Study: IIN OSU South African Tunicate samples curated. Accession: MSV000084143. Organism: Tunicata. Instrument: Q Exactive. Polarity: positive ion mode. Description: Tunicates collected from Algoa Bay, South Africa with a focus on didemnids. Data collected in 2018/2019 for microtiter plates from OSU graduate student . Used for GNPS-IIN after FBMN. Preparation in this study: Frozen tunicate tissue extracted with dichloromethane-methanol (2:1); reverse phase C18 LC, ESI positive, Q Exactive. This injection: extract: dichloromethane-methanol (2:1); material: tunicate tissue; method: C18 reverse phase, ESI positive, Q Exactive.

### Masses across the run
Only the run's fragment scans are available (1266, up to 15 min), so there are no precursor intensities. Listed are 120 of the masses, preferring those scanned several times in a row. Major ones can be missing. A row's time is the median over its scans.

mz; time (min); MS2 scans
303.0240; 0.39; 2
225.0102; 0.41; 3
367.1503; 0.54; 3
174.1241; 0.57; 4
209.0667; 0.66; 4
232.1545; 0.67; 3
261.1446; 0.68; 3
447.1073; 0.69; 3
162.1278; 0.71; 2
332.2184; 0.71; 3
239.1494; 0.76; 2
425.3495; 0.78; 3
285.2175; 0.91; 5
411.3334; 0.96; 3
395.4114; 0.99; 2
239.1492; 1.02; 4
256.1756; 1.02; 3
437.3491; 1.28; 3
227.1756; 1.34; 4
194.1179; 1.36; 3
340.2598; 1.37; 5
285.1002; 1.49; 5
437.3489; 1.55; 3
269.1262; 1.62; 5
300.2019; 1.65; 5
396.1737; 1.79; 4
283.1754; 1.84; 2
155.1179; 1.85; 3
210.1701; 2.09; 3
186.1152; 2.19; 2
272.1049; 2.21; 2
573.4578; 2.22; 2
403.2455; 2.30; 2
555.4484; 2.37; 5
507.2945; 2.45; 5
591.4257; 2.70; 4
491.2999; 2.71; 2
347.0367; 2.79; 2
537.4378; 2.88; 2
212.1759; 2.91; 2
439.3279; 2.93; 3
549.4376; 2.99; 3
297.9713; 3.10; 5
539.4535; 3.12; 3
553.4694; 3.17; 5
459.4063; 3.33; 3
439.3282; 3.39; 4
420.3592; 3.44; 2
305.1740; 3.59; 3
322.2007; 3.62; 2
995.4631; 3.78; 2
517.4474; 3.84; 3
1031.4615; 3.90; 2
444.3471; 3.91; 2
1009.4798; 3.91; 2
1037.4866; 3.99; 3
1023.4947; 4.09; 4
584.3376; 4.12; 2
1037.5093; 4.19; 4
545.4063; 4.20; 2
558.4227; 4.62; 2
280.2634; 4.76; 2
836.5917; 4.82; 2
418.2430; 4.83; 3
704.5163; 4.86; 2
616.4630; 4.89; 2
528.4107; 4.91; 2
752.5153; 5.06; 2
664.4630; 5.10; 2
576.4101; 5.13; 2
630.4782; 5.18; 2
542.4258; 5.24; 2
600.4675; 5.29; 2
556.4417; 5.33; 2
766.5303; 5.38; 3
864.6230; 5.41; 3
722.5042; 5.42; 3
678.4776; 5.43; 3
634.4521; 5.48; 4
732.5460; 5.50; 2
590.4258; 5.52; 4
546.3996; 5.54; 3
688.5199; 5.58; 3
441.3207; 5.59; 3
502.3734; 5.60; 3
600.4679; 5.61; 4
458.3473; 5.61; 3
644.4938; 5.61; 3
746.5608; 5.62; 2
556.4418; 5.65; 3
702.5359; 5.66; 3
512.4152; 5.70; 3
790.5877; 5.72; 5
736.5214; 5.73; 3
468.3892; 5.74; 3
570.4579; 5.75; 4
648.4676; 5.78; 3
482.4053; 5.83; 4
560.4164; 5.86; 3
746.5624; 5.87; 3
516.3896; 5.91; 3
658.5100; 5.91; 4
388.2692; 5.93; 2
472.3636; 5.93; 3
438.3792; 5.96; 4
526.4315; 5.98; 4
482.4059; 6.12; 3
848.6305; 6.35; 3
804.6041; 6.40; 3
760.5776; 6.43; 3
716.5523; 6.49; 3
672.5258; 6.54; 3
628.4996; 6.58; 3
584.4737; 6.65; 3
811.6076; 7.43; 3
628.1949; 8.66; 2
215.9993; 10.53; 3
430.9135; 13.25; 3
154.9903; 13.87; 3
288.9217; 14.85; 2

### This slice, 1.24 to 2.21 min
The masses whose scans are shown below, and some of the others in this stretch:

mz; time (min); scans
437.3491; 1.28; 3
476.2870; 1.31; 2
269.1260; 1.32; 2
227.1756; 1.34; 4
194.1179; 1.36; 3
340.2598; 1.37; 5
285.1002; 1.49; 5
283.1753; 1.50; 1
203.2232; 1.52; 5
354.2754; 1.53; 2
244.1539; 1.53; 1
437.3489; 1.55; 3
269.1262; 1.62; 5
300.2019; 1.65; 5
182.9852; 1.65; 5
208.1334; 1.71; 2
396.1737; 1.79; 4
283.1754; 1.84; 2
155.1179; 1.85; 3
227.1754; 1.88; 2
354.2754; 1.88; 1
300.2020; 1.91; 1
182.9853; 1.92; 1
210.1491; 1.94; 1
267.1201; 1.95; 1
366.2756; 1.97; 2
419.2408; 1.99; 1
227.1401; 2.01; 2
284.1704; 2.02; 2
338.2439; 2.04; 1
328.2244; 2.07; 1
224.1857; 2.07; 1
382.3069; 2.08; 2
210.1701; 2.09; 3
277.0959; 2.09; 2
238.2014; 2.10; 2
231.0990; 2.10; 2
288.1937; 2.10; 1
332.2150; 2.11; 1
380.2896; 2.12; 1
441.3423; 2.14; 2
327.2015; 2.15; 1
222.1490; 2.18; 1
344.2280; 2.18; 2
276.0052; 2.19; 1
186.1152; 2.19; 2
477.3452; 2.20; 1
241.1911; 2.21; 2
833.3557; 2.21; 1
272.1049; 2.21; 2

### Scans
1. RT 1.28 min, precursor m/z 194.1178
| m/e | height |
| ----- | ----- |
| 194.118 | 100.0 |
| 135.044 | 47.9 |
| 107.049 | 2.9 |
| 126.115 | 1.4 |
Composition C11H16NO2+; not identified further.
Peak assignments: 107.049: C7H7O+ (C4H9NO lost) | 135.044: C8H7O2+ (C3H9N lost) | 194.118: precursor

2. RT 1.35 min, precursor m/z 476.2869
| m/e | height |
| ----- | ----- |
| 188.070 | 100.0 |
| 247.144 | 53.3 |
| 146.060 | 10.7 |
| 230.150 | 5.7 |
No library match. No formula scored well.

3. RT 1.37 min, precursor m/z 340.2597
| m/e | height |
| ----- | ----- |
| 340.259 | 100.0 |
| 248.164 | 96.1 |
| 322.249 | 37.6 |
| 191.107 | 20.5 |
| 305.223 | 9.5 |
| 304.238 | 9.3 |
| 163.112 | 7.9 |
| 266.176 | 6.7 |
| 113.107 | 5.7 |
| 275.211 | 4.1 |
Tentative composition C18H34N3O3+.
Peak assignments: 113.107: C6H13N2+ | 163.112: C11H15O+ | 248.164: C15H22NO2+ | 266.176: C15H24NO3+ (C3H10N2 lost) | 275.211: C17H27N2O+ | 304.238: C18H30N3O+ (2 H2O lost) | 305.223: C18H29N2O2+ (H2O + NH3 lost) | 322.249: C18H32N3O2+ (H2O lost) | 340.259: precursor

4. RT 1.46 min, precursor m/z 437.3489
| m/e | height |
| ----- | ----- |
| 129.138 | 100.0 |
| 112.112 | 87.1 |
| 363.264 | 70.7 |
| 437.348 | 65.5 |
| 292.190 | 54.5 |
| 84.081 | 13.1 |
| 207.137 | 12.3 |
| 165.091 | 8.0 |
Tentative composition C24H45N4O3+.
Peak assignments: 84.081: C5H10N+ | 112.112: C7H14N+ | 129.138: C7H17N2+ | 165.091: C10H13O2+ | 292.190: C17H26NO3+ | 363.264: C21H35N2O3+ (C3H10N2 lost) | 437.348: precursor

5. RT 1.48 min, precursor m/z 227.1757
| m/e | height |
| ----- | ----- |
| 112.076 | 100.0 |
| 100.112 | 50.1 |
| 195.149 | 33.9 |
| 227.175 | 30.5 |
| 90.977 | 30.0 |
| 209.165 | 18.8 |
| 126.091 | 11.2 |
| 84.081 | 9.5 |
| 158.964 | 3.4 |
Composition C12H23N2O2+; not identified further.
Peak assignments: 84.081: C5H10N+ | 100.112: C6H14N+ | 112.076: C6H10NO+ | 126.091: C7H12NO+ | 195.149: C11H19N2O+ (CH4O lost) | 209.165: C12H21N2O+ (H2O lost) | 227.175: precursor

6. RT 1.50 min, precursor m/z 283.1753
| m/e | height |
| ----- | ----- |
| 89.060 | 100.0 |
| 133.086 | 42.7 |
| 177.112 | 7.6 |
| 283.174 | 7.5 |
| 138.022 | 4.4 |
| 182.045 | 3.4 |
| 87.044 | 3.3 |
Likely Hexaethylene glycol, OCCOCCOCCOCCOCCOCCO (C12H26O7, [M+H]+). Likely class: Organooxygen compounds.
Peak assignments: 89.060: C4H9O2+ (*CCOCCO) | 133.086: C6H13O3+ (*CCOCCOCCO) | 177.112: C8H17O4+ (*CCOCCOCCOCCO) | 283.174: precursor
Possible structures for C12H26O7 [M+H]+ (probability): Hexaethylene glycol, OCCOCCOCCOCCOCCOCCO 0.82 | other 0.18

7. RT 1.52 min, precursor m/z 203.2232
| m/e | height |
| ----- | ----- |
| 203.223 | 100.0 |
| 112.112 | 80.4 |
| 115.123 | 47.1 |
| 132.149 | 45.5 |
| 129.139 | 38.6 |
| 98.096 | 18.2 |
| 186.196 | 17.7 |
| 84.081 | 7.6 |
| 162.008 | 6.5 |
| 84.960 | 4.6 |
Composition C10H27N4+; not identified further. Likely class: Organonitrogen compounds.
Peak assignments: 84.081: C5H10N+ | 98.096: C6H12N+ | 115.123: C6H15N2+ (C4H12N2 lost) | 129.139: C7H17N2+ (C3H10N2 lost) | 132.149: C6H18N3+ (C4H9N lost) | 186.196: C10H24N3+ (NH3 lost) | 203.223: precursor

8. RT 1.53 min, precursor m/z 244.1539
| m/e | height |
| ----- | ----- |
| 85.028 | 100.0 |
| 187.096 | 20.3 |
Composition C12H22NO4+; not identified further.
Peak assignments: 85.028: C4H5O2+ | 187.096: C9H15O4+ (C3H7N lost)

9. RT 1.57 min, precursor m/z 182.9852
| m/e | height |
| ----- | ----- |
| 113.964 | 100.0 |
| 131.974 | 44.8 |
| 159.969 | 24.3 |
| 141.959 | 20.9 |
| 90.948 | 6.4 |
Reads as inorganic or metal-containing ion.

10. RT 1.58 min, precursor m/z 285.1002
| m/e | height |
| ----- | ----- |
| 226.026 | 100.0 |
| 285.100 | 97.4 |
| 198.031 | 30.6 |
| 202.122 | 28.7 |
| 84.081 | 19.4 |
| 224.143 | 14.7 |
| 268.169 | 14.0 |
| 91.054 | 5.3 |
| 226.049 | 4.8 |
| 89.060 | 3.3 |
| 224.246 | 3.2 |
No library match. Formula candidates: C12H18N2O4P+ 0.23; C13H18ClN2O3+ 0.16. Mass differences fit C3H9N to 226.026. Small ions: 91.054 C7H7+, 84.081 C5H10N+. Often a marker: 84.081 (lysine or pipecolate immonium); isomers are possible.

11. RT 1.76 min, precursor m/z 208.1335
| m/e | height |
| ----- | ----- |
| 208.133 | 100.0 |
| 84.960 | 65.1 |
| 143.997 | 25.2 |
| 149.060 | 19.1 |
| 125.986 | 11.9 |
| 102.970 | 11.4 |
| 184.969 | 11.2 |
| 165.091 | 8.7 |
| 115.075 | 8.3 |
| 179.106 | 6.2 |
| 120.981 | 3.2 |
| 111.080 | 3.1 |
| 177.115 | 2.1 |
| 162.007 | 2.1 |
Tentative composition C12H18NO2+. Much of the strong signal is not assigned to this ion.

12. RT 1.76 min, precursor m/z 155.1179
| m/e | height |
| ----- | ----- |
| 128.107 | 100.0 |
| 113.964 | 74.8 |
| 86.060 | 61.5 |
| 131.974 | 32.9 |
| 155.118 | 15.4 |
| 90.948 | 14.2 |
Likely formula C8H14N2O ([M+H]+, ion C8H15N2O+).
Peak assignments: 86.060: C4H8NO+ (C4H7N lost) | 128.107: C7H14NO+ (HCN lost) | 155.118: precursor
Possible structures for C8H14N2O [M+H]+ (probability): 4-propan-2-ylmorpholine-3-carbonitrile, CC(C)N1CCOCC1C#N 0.14 | 2-methyl-2-morpholin-4-ylpropanenitrile, CC(C)(C#N)N1CCOCC1 0.03 | other 0.83

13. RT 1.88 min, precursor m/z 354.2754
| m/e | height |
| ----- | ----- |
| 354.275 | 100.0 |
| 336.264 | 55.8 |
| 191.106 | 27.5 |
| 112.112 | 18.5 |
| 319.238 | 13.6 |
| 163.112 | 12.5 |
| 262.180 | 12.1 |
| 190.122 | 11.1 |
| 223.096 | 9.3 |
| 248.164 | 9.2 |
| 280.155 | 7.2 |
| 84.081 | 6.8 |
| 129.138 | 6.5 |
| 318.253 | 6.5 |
Tentative composition C19H36N3O3+.
Peak assignments: 84.081: C5H10N+ | 112.112: C7H14N+ | 129.138: C7H17N2+ | 163.112: C11H15O+ | 190.122: C12H16NO+ | 191.106: C12H15O2+ | 262.180: C16H24NO2+ | 318.253: C19H32N3O+ (2 H2O lost) | 319.238: C19H31N2O2+ (H2O + NH3 lost) | 336.264: C19H34N3O2+ (H2O lost) | 354.275: precursor

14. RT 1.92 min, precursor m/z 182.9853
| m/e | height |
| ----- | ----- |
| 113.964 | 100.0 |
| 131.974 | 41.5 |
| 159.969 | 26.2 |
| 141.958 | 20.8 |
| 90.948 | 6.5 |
Reads as inorganic or metal-containing ion.

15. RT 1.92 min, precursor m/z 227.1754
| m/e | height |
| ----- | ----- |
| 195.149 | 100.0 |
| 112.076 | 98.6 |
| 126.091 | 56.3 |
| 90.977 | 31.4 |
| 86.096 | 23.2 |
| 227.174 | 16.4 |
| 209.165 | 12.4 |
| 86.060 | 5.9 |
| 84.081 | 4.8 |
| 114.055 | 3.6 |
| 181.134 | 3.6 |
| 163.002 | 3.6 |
Likely formula C12H22N2O2 ([M+H]+, ion C12H23N2O2+).
Peak assignments: 84.081: C5H10N+ | 86.060: C4H8NO+ | 86.096: C5H12N+ | 112.076: C6H10NO+ | 126.091: C7H12NO+ | 195.149: C11H19N2O+ (CH4O lost) | 209.165: C12H21N2O+ (H2O lost) | 227.174: precursor

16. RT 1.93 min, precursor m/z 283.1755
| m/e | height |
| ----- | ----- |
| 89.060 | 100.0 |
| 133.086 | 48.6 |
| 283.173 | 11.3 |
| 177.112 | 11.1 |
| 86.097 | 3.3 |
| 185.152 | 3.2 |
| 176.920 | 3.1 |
Likely Hexaethylene glycol, OCCOCCOCCOCCOCCOCCO (C12H26O7, [M+H]+). Likely class: Organooxygen compounds.
Peak assignments: 89.060: C4H9O2+ (*CCOCCO) | 133.086: C6H13O3+ (*CCOCCOCCO) | 177.112: C8H17O4+ (*CCOCCOCCOCCO) | 283.173: precursor
Possible structures for C12H26O7 [M+H]+ (probability): Hexaethylene glycol, OCCOCCOCCOCCOCCOCCO 0.83 | other 0.17

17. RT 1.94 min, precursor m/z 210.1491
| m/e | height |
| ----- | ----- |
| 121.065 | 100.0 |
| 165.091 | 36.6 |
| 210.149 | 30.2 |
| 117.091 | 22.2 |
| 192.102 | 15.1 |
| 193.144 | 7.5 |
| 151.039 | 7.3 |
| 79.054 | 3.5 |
Composition C12H20NO2+; not identified further.
Peak assignments: 117.091: C6H13O2+ (C6H7N lost) | 121.065: C8H9O+ (C4H11NO lost) | 165.091: C10H13O2+ (C2H7N lost) | 210.149: precursor

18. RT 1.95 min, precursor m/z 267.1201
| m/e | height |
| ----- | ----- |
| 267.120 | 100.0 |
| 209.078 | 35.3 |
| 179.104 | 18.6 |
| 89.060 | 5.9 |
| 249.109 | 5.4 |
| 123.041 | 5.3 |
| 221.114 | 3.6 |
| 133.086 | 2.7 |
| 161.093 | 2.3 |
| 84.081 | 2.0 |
Likely formula C12H20O5 ([M+Na]+, ion C12H20NaO5+).
Peak assignments: 89.060: C4H9O2+ | 123.041: C5H8NaO2+ | 133.086: C6H13O3+ | 161.093: C9H14NaO+ | 179.104: C9H16NaO2+ (C3H4O3 lost) | 209.078: C9H14NaO4+ (C3H6O lost) | 221.114: C11H18NaO3+ (CH2O2 lost) | 249.109: C12H18NaO4+ (H2O lost) | 267.120: precursor

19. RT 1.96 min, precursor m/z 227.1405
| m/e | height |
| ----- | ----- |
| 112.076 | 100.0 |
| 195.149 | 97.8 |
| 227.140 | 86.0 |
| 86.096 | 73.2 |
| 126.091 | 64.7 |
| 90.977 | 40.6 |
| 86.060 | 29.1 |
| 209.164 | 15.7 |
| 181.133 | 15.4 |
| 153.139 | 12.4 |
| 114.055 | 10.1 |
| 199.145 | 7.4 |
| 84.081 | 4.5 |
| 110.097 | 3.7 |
Likely formula C11H18N2O3 ([M+H]+, ion C11H19N2O3+). Likely class: Carboxylic acids and derivatives. A better scan would help confirm this.
Peak assignments: 84.081: C5H10N+ | 86.060: C4H8NO+ | 86.096: C5H12N+ | 112.076: C6H10NO+ | 114.055: C5H8NO2+ | 126.091: C7H12NO+ | 153.139: C9H17N2+ (C2H2O3 lost) | 181.133: C10H17N2O+ (CH2O2 lost) | 199.145: C10H19N2O2+ (CO lost) | 227.140: precursor
Possible structures for C11H18N2O3 [M+H]+ (probability): CC(C)CC1NC(=O)C2C(O)CCN2C1=O 0.19 | cyclo(L-Leu-L-4-Hyp), CC(C)CC1NC(=O)C2CC(O)CN2C1=O 0.12 | CC(C)CC1N=C(O)C2CCC(O)N2C1=O 0.03 | other 0.66

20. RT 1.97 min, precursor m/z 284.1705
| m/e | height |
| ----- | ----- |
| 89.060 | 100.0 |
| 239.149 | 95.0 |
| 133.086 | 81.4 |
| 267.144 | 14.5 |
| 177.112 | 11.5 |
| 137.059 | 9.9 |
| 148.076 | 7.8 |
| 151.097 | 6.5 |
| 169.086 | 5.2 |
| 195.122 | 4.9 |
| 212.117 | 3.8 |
Likely formula C11H22O7 ([M+NH4]+, ion C11H26NO7+).
Peak assignments: 89.060: C4H9O2+ | 133.086: C6H13O3+ | 137.059: C8H9O2+ | 151.097: C6H15O4+ | 169.086: C9H13O3+ | 177.112: C8H17O4+ | 195.122: C8H19O5+ (C3H7NO2 lost) | 239.149: C10H23O6+ (CH3NO lost) | 267.144: C11H23O7+ (NH3 lost)
Possible structures for C11H22O7 [M+NH4]+ (probability): O=COCCOCCOCCOCCOCCO (in silico) 0.21 | other 0.79

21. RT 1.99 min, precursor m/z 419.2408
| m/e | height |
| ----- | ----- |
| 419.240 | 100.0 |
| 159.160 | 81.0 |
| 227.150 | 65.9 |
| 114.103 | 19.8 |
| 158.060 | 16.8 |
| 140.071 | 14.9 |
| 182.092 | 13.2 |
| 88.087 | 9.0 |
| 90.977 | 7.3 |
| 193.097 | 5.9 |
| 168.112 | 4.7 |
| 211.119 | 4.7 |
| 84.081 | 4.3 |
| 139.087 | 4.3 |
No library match. No formula scored well. Small ions: 159.160 C7H19N4+, 88.087 C3H10N3+, 84.081 C5H10N+.

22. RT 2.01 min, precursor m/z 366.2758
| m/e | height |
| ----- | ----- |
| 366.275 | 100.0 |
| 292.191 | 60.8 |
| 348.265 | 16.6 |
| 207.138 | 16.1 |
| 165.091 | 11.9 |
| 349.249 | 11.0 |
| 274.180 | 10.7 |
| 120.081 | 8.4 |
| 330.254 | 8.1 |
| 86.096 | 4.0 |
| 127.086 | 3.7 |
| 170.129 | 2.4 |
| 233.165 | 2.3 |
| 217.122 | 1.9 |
Likely formula C20H35N3O3 ([M+H]+, ion C20H36N3O3+).
Peak assignments: 86.096: C5H12N+ | 120.081: C8H10N+ | 127.086: C6H11N2O+ | 165.091: C10H13O2+ | 207.138: C13H19O2+ | 274.180: C17H24NO2+ | 292.191: C17H26NO3+ (C3H10N2 lost) | 330.254: C20H32N3O+ (2 H2O lost) | 348.265: C20H34N3O2+ (H2O lost) | 349.249: C20H33N2O3+ (NH3 lost) | 366.275: precursor

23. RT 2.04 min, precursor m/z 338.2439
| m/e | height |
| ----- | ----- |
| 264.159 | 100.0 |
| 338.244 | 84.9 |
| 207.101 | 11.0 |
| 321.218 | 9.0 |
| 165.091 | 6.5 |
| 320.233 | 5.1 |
Tentative composition C18H32N3O3+. Likely class: Benzene and substituted derivatives.
Peak assignments: 165.091: C10H13O2+ | 207.101: C12H15O3+ | 264.159: C15H22NO3+ (C3H10N2 lost) | 320.233: C18H30N3O2+ (H2O lost) | 321.218: C18H29N2O3+ (NH3 lost) | 338.244: precursor
Possible structures for C18H31N3O3 [M+H]+ (probability): COc1ccc(CCCC(=O)NCCCNCCCN)cc1OC (in silico) 0.13 | other 0.87

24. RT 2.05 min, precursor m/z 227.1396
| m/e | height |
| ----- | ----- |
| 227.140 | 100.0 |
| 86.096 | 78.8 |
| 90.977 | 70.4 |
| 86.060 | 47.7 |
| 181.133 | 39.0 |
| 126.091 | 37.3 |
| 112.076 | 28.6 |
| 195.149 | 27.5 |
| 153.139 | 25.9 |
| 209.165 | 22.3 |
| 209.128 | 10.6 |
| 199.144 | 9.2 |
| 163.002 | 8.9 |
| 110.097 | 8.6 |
Likely formula C11H18N2O3 ([M+H]+, ion C11H19N2O3+). Likely class: Carboxylic acids and derivatives.
Peak assignments: 86.060: C4H8NO+ | 86.096: C5H12N+ | 110.097: C7H12N+ | 112.076: C6H10NO+ | 126.091: C7H12NO+ | 153.139: C9H17N2+ (C2H2O3 lost) | 181.133: C10H17N2O+ (CH2O2 lost) | 199.144: C10H19N2O2+ (CO lost) | 209.128: C11H17N2O2+ (H2O lost) | 227.140: precursor
Possible structures for C11H18N2O3 [M+H]+ (probability): CC(C)CC1NC(=O)C2C(O)CCN2C1=O 0.23 | cyclo(L-Leu-L-4-Hyp), CC(C)CC1NC(=O)C2CC(O)CN2C1=O 0.14 | CC(C)CC1N=C(O)C2CCC(O)N2C1=O 0.04 | other 0.59

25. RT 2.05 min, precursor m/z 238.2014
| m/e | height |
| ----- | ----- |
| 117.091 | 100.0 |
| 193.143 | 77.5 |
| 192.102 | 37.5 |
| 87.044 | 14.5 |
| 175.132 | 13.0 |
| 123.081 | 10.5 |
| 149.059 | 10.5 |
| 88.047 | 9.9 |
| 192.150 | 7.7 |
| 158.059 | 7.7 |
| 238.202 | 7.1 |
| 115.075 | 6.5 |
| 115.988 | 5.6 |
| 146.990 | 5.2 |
Tentative composition C11H28NO4+. Likely class: Organooxygen compounds.
Peak assignments: 87.044: C4H7O2+ | 115.075: C6H11O2+ | 117.091: C6H13O2+ | 123.081: C8H11O+ | 175.132: C9H19O3+ | 193.143: C9H21O4+ (C2H7N lost) | 238.202: precursor
Possible structures for C11H24O4 [M+NH4]+ (probability): 1-[1-(1-ethoxypropan-2-yloxy)propan-2-yloxy]propan-2-ol, CCOCC(C)OCC(C)OCC(C)O 0.12 | 3-[3-(3-ethoxypropoxy)propoxy]propan-1-ol, CCOCCCOCCCOCCCO 0.05 | other 0.83

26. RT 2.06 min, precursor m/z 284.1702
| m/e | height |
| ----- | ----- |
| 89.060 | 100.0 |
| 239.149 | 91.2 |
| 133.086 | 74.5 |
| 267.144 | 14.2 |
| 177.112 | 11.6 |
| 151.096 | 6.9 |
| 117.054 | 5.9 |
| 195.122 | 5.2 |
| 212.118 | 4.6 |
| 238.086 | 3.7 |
Likely formula C11H22O7 ([M+NH4]+, ion C11H26NO7+).
Peak assignments: 89.060: C4H9O2+ | 117.054: C5H9O3+ | 133.086: C6H13O3+ | 151.096: C6H15O4+ | 177.112: C8H17O4+ | 195.122: C8H19O5+ (C3H7NO2 lost) | 239.149: C10H23O6+ (CH3NO lost) | 267.144: C11H23O7+ (NH3 lost)
Possible structures for C11H22O7 [M+NH4]+ (probability): O=COCCOCCOCCOCCOCCO (in silico) 0.21 | other 0.79

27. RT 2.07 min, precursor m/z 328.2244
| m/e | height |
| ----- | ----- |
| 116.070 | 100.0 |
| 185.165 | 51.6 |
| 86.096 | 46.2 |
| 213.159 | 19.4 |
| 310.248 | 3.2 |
Likely formula C16H29N3O4 ([M+H]+, ion C16H30N3O4+). Likely class: Carboxylic acids and derivatives.
Peak assignments: 86.096: C5H12N+ | 116.070: C5H10NO2+ | 185.165: C10H21N2O+ | 213.159: C11H21N2O2+
Possible structures for C16H29N3O4 [M+H]+ (probability): Val-Leu-Pro, CC(C)CC(NC(=O)C(N)C(C)C)C(=O)N1CCCC1C(=O)O 0.29 | Val-Ile-Pro, CCC(C)C(NC(=O)C(N)C(C)C)C(=O)N1CCCC1C(=O)O 0.14 | Ile-Val-Pro, CCC(C)C(N)C(=O)NC(C(=O)N1CCCC1C(=O)O)C(C)C 0.06 | Leu-Val-Pro, CC(C)CC(N)C(=O)NC(C(=O)N1CCCC1C(=O)O)C(C)C 0.05 | other 0.46

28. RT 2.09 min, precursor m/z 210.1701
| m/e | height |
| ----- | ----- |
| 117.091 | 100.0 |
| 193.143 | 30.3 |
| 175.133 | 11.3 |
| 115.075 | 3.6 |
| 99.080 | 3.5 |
Likely formula C9H20O4 ([M+NH4]+, ion C9H24NO4+). Likely class: Organooxygen compounds.
Peak assignments: 117.091: C6H13O2+ | 175.133: C9H19O3+ (H2O + NH3 lost) | 193.143: C9H21O4+ (NH3 lost)
Possible structures for C9H20O4 [M+NH4]+ (probability): 1-[2-(2-hydroxypropoxy)propoxy]propan-2-ol, CC(O)COCC(C)OCC(C)O 0.12 | 3-[3-(3-hydroxypropoxy)propoxy]propan-1-ol, OCCCOCCCOCCCO 0.08 | other 0.80

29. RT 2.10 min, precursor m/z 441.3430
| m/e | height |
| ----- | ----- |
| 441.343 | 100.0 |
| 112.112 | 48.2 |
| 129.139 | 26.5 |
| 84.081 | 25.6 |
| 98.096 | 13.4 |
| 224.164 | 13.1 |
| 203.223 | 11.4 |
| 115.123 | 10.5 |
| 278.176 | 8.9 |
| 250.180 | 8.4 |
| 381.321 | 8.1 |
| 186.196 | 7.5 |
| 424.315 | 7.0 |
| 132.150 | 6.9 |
Tentative composition C23H45N4O4+.
Peak assignments: 84.081: C5H10N+ | 98.096: C6H12N+ | 112.112: C7H14N+ | 115.123: C6H15N2+ | 129.139: C7H17N2+ | 132.150: C6H18N3+ | 186.196: C10H24N3+ | 203.223: C10H27N4+ | 224.164: C13H22NO2+ | 250.180: C15H24NO2+ | 381.321: C21H41N4O2+ (C2H4O2 lost) | 424.315: C23H42N3O4+ (NH3 lost) | 441.343: precursor

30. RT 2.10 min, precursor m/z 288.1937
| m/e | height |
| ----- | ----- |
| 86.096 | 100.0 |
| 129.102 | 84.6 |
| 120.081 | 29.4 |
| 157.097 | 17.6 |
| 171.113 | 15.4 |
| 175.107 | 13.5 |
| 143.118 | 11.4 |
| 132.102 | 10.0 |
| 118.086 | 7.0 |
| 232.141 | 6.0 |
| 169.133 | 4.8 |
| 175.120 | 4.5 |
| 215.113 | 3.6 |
Likely formula C13H25N3O4 ([M+H]+, ion C13H26N3O4+).
Peak assignments: 86.096: C5H12N+ | 118.086: C5H12NO2+ | 120.081: C8H10N+ | 129.102: C6H13N2O+ | 132.102: C6H14NO2+ | 143.118: C7H15N2O+ | 157.097: C7H13N2O2+ | 169.133: C9H17N2O+ | 171.113: C8H15N2O2+ | 175.107: C7H15N2O3+

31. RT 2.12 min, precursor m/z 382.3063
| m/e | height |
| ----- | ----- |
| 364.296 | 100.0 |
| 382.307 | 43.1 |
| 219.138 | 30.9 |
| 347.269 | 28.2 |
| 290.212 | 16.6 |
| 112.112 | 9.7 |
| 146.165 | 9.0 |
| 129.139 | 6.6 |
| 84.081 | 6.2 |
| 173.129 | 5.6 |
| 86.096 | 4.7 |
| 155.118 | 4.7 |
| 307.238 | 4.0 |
Likely formula C21H39N3O3 ([M+H]+, ion C21H40N3O3+).
Peak assignments: 84.081: C5H10N+ | 86.096: C5H12N+ | 112.112: C7H14N+ | 129.139: C7H17N2+ | 146.165: C7H20N3+ | 155.118: C8H15N2O+ | 173.129: C8H17N2O2+ | 290.212: C18H28NO2+ | 347.269: C21H35N2O2+ (H2O + NH3 lost) | 364.296: C21H38N3O2+ (H2O lost) | 382.307: precursor

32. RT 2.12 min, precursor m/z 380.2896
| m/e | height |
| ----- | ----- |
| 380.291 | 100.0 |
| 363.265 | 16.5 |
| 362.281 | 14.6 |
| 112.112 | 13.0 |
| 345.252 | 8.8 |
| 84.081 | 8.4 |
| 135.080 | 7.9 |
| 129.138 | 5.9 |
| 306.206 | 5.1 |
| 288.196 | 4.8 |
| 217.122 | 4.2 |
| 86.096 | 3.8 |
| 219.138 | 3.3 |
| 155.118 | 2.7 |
Likely formula C21H37N3O3 ([M+H]+, ion C21H38N3O3+).
Peak assignments: 84.081: C5H10N+ | 86.096: C5H12N+ | 112.112: C7H14N+ | 129.138: C7H17N2+ | 135.080: C9H11O+ | 155.118: C8H15N2O+ | 219.138: C14H19O2+ | 288.196: C18H26NO2+ | 306.206: C18H28NO3+ (C3H10N2 lost) | 345.252: C21H33N2O2+ (H2O + NH3 lost) | 362.281: C21H36N3O2+ (H2O lost) | 363.265: C21H35N2O3+ (NH3 lost) | 380.291: precursor

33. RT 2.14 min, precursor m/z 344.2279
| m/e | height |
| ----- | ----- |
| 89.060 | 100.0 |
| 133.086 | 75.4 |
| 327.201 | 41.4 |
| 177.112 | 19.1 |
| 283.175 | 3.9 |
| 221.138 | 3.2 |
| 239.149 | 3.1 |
Best structure, with high confidence: heptaethylene glycol, OCCOCCOCCOCCOCCOCCOCCO (C14H30O8, [M+NH4]+). Likely class: Organooxygen compounds.
Peak assignments: 89.060: C4H9O2+ (*CCOCCO) | 133.086: C6H13O3+ (*CCOCCOCCO) | 177.112: C8H17O4+ (*CCOCCOCCOCCO) | 327.201: C14H31O8+ (NH3 lost)
Possible structures for C14H30O8 [M+NH4]+ (probability): heptaethylene glycol, OCCOCCOCCOCCOCCOCCOCCO 0.96 | other 0.04

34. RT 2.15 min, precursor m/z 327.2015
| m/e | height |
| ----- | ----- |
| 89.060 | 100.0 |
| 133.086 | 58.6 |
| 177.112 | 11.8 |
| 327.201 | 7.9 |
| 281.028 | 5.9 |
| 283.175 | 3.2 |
Appears at about the same time as scan 33, and together they fit one molecule, C14H30O8, as [M+NH4]+ there and [M+H]+ here. That would make the ion C14H31O8+.
Peak assignments: 89.060: C4H9O2+ | 133.086: C6H13O3+ | 177.112: C8H17O4+ | 327.201: precursor

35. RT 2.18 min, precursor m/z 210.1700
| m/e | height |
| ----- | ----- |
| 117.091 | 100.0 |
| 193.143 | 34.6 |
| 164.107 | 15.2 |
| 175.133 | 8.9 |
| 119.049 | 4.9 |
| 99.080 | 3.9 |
Likely formula C9H20O4 ([M+NH4]+, ion C9H24NO4+). Likely class: Organooxygen compounds.
Peak assignments: 117.091: C6H13O2+ | 175.133: C9H19O3+ (H2O + NH3 lost) | 193.143: C9H21O4+ (NH3 lost)
Possible structures for C9H20O4 [M+NH4]+ (probability): 1-[2-(2-hydroxypropoxy)propoxy]propan-2-ol, CC(O)COCC(C)OCC(C)O 0.12 | 3-[3-(3-hydroxypropoxy)propoxy]propan-1-ol, OCCCOCCCOCCCO 0.08 | other 0.80

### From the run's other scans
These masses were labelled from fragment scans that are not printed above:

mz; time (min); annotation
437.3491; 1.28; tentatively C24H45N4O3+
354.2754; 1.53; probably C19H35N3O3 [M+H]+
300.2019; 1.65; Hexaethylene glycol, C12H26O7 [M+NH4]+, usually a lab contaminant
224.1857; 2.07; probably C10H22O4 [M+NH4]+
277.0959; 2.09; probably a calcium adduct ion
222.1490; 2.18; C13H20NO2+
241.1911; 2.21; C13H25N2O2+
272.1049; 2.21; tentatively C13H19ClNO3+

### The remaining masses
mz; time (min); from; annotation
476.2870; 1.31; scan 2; unassigned
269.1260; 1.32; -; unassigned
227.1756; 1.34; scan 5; C12H23N2O2+
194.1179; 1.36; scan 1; C11H16NO2+
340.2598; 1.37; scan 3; tentatively C18H34N3O3+
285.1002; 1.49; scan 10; unassigned
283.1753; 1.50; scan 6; likely Hexaethylene glycol, C12H26O7 [M+H]+, usually a lab contaminant
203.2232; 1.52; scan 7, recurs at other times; C10H27N4+ (perhaps background, or a peak's tail)
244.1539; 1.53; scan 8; C12H22NO4+
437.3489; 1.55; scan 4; tentatively C24H45N4O3+
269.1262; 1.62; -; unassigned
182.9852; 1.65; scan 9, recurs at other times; probably an inorganic or metal-containing ion (perhaps background, or a peak's tail)
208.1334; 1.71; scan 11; tentatively C12H18NO2+ (the spectrum may be mixed)
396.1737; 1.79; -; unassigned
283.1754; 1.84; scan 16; likely Hexaethylene glycol, C12H26O7 [M+H]+, usually a lab contaminant
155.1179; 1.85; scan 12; probably C8H14N2O [M+H]+
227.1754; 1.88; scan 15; probably C12H22N2O2 [M+H]+
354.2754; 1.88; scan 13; tentatively C19H36N3O3+
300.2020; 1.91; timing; probably [M+NH4]+ of the molecule that gives 283.1754 (likely Hexaethylene glycol), usually a lab contaminant
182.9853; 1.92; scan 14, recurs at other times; probably an inorganic or metal-containing ion (perhaps background, or a peak's tail)
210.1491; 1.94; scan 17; C12H20NO2+
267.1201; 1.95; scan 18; probably C12H20O5 [M+Na]+
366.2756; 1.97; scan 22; probably C20H35N3O3 [M+H]+
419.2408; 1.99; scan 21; unassigned
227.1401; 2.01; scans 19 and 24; probably C11H18N2O3 [M+H]+
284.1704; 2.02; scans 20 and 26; probably C11H22O7 [M+NH4]+, in a PEG-type series, so probably a contaminant
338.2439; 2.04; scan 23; tentatively C18H32N3O3+
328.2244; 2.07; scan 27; probably C16H29N3O4 [M+H]+
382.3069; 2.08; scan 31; probably C21H39N3O3 [M+H]+
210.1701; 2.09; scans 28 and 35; probably C9H20O4 [M+NH4]+
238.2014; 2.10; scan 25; tentatively C11H28NO4+
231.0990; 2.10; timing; probably [M+K]+ of the molecule that gives 210.1701 (C9H20O4)
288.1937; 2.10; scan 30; probably C13H25N3O4 [M+H]+
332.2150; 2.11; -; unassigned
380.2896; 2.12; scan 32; probably C21H37N3O3 [M+H]+
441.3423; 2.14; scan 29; tentatively C23H45N4O4+
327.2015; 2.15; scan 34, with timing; probably [M+H]+ of the molecule that gives 344.2280 (heptaethylene glycol), usually a lab contaminant
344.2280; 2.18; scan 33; heptaethylene glycol, C14H30O8 [M+NH4]+, usually a lab contaminant
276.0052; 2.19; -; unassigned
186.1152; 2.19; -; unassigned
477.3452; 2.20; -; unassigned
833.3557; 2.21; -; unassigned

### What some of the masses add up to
- At 1.84 min, 2 masses probably come from one molecule, likely Hexaethylene glycol (C12H26O7), usually a lab contaminant: 283.1754 [M+H]+ and 300.2020 [M+NH4]+.
- At 2.09 min, 2 masses probably come from one molecule, C9H20O4: 210.1701 [M+NH4]+ and 231.0990 [M+K]+.
- At 2.18 min, 2 masses probably come from one molecule, heptaethylene glycol (C14H30O8), usually a lab contaminant: 344.2280 [M+NH4]+ and 327.2015 [M+H]+.